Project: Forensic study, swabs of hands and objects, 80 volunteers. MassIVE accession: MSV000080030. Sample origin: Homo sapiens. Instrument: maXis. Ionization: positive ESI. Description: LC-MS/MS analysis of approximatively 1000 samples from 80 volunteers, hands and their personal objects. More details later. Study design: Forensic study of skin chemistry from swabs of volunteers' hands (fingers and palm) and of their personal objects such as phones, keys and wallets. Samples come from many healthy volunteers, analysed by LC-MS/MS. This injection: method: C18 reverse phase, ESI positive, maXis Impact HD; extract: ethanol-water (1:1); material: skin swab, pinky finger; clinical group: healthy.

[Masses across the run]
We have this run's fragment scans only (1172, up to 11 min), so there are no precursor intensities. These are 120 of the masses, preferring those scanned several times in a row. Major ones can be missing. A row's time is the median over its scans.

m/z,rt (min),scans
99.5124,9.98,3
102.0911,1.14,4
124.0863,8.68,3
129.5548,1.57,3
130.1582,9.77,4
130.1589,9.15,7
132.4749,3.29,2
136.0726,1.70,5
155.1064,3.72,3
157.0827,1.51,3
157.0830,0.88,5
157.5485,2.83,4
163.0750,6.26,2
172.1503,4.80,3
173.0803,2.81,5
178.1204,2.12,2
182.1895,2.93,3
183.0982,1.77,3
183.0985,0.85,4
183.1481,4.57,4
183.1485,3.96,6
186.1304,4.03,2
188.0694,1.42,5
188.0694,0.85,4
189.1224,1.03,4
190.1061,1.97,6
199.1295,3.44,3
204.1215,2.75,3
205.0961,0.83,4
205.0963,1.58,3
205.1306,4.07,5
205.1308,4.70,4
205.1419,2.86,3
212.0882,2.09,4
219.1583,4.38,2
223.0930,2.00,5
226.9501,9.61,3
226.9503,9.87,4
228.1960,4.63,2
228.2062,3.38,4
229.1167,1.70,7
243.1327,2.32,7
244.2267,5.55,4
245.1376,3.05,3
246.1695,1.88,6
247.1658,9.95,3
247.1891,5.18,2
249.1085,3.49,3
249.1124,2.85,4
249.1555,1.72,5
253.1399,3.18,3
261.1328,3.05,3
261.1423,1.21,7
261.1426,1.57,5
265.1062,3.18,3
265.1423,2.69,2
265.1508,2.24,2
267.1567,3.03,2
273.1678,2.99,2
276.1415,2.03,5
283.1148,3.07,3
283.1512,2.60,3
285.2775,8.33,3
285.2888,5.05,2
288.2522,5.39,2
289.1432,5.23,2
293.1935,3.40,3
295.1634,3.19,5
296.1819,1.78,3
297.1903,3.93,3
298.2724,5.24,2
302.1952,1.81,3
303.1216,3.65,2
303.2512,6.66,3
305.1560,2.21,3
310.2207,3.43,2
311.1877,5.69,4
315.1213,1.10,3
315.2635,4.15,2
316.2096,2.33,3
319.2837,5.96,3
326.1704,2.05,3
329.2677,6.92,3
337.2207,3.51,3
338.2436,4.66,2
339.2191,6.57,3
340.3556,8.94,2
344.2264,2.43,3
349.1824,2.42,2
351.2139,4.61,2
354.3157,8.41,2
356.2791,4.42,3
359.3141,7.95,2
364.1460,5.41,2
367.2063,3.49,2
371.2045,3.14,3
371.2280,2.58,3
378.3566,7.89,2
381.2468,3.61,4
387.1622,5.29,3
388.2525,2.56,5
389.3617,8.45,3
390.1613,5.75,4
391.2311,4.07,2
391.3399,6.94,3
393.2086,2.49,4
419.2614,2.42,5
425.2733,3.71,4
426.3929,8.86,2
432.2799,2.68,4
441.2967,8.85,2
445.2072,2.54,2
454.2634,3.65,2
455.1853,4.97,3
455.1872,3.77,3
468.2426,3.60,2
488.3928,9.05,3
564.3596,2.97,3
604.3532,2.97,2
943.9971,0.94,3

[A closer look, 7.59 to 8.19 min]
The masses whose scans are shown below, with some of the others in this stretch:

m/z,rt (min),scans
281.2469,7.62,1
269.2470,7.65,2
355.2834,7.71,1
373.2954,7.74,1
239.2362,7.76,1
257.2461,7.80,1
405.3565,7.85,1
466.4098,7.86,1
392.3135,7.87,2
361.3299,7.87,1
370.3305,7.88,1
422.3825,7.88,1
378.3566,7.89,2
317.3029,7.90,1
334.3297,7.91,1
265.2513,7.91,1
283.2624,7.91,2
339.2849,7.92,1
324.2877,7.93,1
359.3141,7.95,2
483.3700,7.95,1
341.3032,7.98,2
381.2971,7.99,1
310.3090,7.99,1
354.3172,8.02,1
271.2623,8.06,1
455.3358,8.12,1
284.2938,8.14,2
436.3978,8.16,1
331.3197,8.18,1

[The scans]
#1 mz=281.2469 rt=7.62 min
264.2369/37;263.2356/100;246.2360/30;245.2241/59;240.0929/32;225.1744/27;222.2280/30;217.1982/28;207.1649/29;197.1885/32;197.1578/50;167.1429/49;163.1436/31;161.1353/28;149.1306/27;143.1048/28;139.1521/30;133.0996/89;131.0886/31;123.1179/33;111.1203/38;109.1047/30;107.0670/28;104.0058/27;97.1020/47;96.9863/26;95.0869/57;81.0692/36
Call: Neutral losses: H2O to 263.2356. Small ions: 97.1020 C7H13+, 81.0692 C6H9+. No confident formula. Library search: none.

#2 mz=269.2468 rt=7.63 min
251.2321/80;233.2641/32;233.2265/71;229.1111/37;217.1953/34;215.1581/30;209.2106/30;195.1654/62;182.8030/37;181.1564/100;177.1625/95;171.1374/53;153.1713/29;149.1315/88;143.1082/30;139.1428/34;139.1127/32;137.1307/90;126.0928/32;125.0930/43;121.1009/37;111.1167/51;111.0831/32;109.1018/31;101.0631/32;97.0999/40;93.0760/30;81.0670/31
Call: Composition C17H33O2+; not identified further. Some main peaks are unassigned, so the spectrum may be mixed.

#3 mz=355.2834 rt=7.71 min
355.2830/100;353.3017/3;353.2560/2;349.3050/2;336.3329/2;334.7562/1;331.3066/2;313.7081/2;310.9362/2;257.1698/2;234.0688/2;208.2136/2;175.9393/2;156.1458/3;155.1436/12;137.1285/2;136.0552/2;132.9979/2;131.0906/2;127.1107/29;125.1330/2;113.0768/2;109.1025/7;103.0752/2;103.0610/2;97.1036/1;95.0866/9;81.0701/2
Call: Composition C21H39O4+; not identified further. Estimated probability 0.98. Class: Glycerolipids.
Fragment ions: 355.2830 = precursor | 155.1436 = C10H19O+ | 127.1107 = C8H15O+ | 125.1330 = C9H17+ | 103.0752 = C5H11O2+ | 81.0701 = C6H9+

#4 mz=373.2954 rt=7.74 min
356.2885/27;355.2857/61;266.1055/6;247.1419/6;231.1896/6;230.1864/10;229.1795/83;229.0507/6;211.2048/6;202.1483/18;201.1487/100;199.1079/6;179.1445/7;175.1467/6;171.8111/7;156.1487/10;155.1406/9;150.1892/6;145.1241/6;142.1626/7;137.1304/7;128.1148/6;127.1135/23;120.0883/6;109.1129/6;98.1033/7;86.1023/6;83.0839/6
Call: Neutral losses: H2O to 355.2857. Ranked ion formulas (unconfirmed): C21H41O5+ 0.79. If right, neutral C21H40O5, [M+H]+. Assuming C21H41O5+: assigned product ions: 355.2857 C21H39O4+, 229.1795 C13H25O3+, 211.2048 C14H27O+, 201.1487 C11H21O3+, 175.1467 C13H19+. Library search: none.

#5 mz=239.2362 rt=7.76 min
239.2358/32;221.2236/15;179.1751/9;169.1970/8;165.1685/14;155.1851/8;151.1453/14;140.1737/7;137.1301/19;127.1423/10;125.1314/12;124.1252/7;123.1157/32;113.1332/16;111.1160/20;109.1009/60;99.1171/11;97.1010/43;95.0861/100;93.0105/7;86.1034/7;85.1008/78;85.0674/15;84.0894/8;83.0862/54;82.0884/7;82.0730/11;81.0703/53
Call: Composition C16H31O+; not identified further. Estimated probability 1.00. Class: Fatty Acyls.
Fragment ions: 239.2358 = precursor | 125.1314 = C9H17+ (loss of C7H14O) | 123.1157 = C9H15+ (loss of C7H16O) | 113.1332 = C8H17+ (loss of C8H14O) | 111.1160 = C8H15+ (loss of C8H16O) | 109.1009 = C8H13+ (loss of C8H18O) | 99.1171 = C7H15+ (loss of C9H16O) | 97.1010 = C7H13+ (loss of C9H18O) | 95.0861 = C7H11+ (loss of C9H20O) | 85.1008 = C6H13+ (loss of C10H18O) | 83.0862 = C6H11+ (loss of C10H20O) | 81.0703 = C6H9+ (loss of C10H22O)

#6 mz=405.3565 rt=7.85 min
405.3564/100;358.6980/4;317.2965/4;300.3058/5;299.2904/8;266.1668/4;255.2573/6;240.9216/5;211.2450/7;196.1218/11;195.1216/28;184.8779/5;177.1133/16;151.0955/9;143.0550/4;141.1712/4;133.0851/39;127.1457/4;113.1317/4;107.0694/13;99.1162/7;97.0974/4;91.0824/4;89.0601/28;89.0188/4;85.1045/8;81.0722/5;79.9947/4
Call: Ion C23H49O5+, likely [M+H]+ of C23H48O5; structure open. A better scan would help confirm this. Estimated probability 0.76.
Fragment ions: 405.3564 = precursor | 195.1216 = C8H19O5+ | 151.0955 = C6H15O4+ | 113.1317 = C8H17+ | 107.0694 = C4H11O3+ | 99.1162 = C7H15+
Possible structures for C23H48O5 [M+H]+ (probability): 2-[2-[2-(2-pentadecoxyethoxy)ethoxy]ethoxy]ethanol, CCCCCCCCCCCCCCCOCCOCCOCCOCCO: 0.27 | 1-[2-[2-[2-(2-pentoxyethoxy)ethoxy]ethoxy]ethoxy]decane, CCCCCCCCCCOCCOCCOCCOCCOCCCCC: 0.07 | 1-[2-[2-[2-(2-heptoxyethoxy)ethoxy]ethoxy]ethoxy]octane, CCCCCCCCOCCOCCOCCOCCOCCCCCCC: 0.06 | 2-[2-[2-(4-tridecoxybutoxy)ethoxy]ethoxy]ethanol, CCCCCCCCCCCCCOCCCCOCCOCCOCCO: 0.05 | other: 0.55

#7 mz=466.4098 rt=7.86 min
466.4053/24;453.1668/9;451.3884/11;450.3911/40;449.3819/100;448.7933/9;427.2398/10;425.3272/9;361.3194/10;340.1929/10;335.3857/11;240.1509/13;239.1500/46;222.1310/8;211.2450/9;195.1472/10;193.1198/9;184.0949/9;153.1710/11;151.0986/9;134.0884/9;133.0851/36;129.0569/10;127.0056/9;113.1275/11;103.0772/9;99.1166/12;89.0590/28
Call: [M+NH4]+ of C25H52O6; a weak lead is CCCCCCCCCCCCCCCOCCOCCOCCOCCOCCO or something close to it. A better scan would help confirm this. Estimated probability 0.50.
Fragment ions: 466.4053 = precursor | 449.3819 = C25H53O6+ (loss of NH3) | 99.1166 = C7H15+

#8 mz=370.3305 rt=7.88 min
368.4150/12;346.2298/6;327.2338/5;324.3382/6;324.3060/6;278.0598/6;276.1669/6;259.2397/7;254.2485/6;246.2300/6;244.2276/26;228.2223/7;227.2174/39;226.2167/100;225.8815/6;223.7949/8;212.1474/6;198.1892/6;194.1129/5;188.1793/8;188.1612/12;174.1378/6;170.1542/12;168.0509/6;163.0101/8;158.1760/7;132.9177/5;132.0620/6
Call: Composition C22H44NO3+; not identified further. Estimated probability 0.97.
Fragment ions: 259.2397 = C19H31+ | 254.2485 = C16H32NO+ (loss of C6H12O2) | 244.2276 = C14H30NO2+ (loss of C8H14O) | 226.2167 = C14H28NO+ (loss of C8H16O2) | 170.1542 = C10H20NO+

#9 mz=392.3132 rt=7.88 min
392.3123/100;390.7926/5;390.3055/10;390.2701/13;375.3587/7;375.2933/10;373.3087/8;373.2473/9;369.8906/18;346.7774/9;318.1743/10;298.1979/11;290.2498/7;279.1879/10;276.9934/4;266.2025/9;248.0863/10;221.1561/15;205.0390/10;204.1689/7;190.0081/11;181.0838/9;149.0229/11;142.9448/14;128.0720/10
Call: Composition C22H43NNaO3+; not identified further. Another ion of the same compound would help confirm this.

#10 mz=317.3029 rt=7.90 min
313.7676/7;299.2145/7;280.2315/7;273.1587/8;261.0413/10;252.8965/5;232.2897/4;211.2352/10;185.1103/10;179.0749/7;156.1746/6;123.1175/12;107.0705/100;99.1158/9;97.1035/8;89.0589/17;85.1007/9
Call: Ion C19H41O3+, likely [M+H]+ of C19H40O3; structure open. A better scan would help confirm this. Estimated probability 0.72.
Fragment ions: 123.1175 = C9H15+ | 107.0705 = C4H11O3+ | 99.1158 = C7H15+ | 85.1007 = C6H13+
Possible structures for C19H40O3 [M+H]+ (probability): 2-methoxy-3-pentadecoxypropan-1-ol, CCCCCCCCCCCCCCCOCC(CO)OC: 0.09 | 2-(2-pentadecoxyethoxy)ethanol, CCCCCCCCCCCCCCCOCCOCCO: 0.04 | other: 0.87

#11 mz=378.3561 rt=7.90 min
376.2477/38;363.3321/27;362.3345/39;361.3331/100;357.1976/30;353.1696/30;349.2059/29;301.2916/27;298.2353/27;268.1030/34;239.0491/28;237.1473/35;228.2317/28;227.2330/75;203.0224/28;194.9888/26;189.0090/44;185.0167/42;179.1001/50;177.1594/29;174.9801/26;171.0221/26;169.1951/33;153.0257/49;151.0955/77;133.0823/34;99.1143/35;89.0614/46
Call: Composition C21H48NO4+; not identified further. A better scan would help confirm this. Some main peaks are unassigned, so the spectrum may be mixed.

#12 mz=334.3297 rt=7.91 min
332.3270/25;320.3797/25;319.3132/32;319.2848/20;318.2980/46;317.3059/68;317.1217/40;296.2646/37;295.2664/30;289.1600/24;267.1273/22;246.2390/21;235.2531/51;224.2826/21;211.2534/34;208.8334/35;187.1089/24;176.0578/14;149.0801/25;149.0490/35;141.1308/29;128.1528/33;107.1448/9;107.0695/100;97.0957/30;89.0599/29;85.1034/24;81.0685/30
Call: Elutes with scan 10, and the two masses fit one molecule, C19H40O3, as [M+H]+ there and [M+NH4]+ here. That would make the ion C19H44NO3+.

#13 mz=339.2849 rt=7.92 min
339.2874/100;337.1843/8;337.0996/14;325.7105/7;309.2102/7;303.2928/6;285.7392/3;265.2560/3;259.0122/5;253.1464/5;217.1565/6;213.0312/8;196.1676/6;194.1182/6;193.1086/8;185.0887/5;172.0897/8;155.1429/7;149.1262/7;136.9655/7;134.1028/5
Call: Elutes with scan 10, and the two masses fit one molecule, C19H40O3, as [M+H]+ there and [M+Na]+ here. The ion is then C19H40NaO3+.

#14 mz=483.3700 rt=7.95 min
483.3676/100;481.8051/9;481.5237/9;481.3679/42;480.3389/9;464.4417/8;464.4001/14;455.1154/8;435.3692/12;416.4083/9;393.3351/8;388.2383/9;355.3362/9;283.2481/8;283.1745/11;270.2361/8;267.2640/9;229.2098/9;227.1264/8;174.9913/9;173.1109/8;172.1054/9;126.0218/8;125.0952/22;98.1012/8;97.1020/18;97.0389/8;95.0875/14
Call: Neutral losses: CH4S to 435.3692. Small ions: 97.1020 C7H13+, 97.0389 C4H5N2O+. No confident formula. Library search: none.

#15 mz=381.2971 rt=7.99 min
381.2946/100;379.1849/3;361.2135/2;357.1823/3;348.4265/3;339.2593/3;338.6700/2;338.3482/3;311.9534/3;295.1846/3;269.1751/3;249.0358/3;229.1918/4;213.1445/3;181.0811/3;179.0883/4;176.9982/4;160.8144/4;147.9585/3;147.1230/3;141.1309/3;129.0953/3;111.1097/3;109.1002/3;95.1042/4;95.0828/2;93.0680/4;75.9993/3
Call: Composition C21H42NaO4+; not identified further. Another ion of the same compound would help confirm this.

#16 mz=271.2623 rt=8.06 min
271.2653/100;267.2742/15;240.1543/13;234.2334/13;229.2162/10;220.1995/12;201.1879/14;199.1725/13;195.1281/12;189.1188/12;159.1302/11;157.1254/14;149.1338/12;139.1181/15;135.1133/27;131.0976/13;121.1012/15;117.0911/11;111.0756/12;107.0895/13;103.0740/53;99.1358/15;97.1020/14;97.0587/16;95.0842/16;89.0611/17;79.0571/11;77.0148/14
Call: Neutral losses: C3H6 to 229.2162. Small ions: 117.0911 C6H13O2+, 97.1020 C7H13+. No confident formula. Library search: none.

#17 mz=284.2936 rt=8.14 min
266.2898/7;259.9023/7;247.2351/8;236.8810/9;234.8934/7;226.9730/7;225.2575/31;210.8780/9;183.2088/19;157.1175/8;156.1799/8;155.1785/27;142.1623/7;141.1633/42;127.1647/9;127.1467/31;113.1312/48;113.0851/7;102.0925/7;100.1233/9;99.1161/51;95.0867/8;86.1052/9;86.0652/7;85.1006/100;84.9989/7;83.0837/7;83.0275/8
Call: Composition C18H38NO+; not identified further. Estimated probability 0.99.
Fragment ions: 225.2575 = C16H33+ (loss of C2H5NO) | 155.1785 = C11H23+ (loss of C7H15NO) | 141.1633 = C10H21+ (loss of C8H17NO) | 127.1467 = C9H19+ (loss of C9H19NO) | 113.1312 = C8H17+ (loss of C10H21NO) | 99.1161 = C7H15+ (loss of C11H23NO) | 85.1006 = C6H13+ (loss of C12H25NO)

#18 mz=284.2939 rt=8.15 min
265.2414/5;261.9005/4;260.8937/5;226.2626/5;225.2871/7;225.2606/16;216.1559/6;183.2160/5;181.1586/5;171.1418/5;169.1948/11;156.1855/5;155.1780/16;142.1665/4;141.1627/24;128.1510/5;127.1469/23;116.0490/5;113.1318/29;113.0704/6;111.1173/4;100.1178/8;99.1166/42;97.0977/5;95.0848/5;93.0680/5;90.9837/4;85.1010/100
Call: Composition C18H38NO+; not identified further. Estimated probability 0.99.
Fragment ions: 169.1948 = C12H25+ (loss of C6H13NO) | 155.1780 = C11H23+ (loss of C7H15NO) | 141.1627 = C10H21+ (loss of C8H17NO) | 127.1469 = C9H19+ (loss of C9H19NO) | 113.1318 = C8H17+ (loss of C10H21NO) | 111.1173 = C8H15+ (loss of C10H23NO) | 99.1166 = C7H15+ (loss of C11H23NO) | 95.0848 = C7H11+ | 85.1010 = C6H13+ (loss of C12H25NO)

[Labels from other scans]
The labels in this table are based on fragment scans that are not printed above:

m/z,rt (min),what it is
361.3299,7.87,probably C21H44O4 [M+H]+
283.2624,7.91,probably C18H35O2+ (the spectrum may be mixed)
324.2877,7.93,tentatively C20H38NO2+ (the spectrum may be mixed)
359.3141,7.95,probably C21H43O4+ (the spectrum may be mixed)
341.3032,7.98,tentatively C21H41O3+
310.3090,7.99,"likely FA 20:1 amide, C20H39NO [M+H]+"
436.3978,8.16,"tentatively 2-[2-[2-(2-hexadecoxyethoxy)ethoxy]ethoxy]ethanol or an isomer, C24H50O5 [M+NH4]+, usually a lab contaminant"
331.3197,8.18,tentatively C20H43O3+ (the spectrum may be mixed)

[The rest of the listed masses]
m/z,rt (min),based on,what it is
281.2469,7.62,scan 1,unknown
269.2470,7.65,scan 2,probably C17H33O2+ (the spectrum may be mixed)
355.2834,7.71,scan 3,C21H39O4+
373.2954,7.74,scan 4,unknown
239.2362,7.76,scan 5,C16H31O+
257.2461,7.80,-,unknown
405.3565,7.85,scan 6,probably C23H48O5 [M+H]+
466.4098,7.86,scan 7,"tentatively CCCCCCCCCCCCCCCOCCOCCOCCOCCOCCO or an isomer, C25H52O6 [M+NH4]+, usually a lab contaminant"
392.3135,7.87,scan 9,probably C22H43NNaO3+
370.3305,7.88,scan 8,C22H44NO3+
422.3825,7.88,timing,probably [M+NH4]+ of the molecule that gives 405.3565 (C23H48O5)
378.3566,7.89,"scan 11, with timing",probably [M+NH4]+ of the molecule that gives 361.3299 (C21H44O4)
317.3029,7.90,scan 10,probably C19H40O3 [M+H]+
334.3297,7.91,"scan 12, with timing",probably [M+NH4]+ of the molecule that gives 317.3029 (C19H40O3)
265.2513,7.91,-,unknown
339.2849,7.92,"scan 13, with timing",probably [M+Na]+ of the molecule that gives 317.3029 (C19H40O3)
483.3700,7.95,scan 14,unknown
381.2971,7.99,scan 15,probably C21H42NaO4+
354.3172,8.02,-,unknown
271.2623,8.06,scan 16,unknown
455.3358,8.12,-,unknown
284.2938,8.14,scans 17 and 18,C18H38NO+

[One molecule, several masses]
- At 7.85 min, 2 masses probably come from one molecule, C23H48O5: 405.3565 [M+H]+ and 422.3825 [M+NH4]+.
- At 7.87 min, 2 masses probably come from one molecule, C21H44O4: 361.3299 [M+H]+ and 378.3566 [M+NH4]+.
- At 7.90 min, 3 masses probably come from one molecule, C19H40O3: 317.3029 [M+H]+, 339.2849 [M+Na]+ and 334.3297 [M+NH4]+.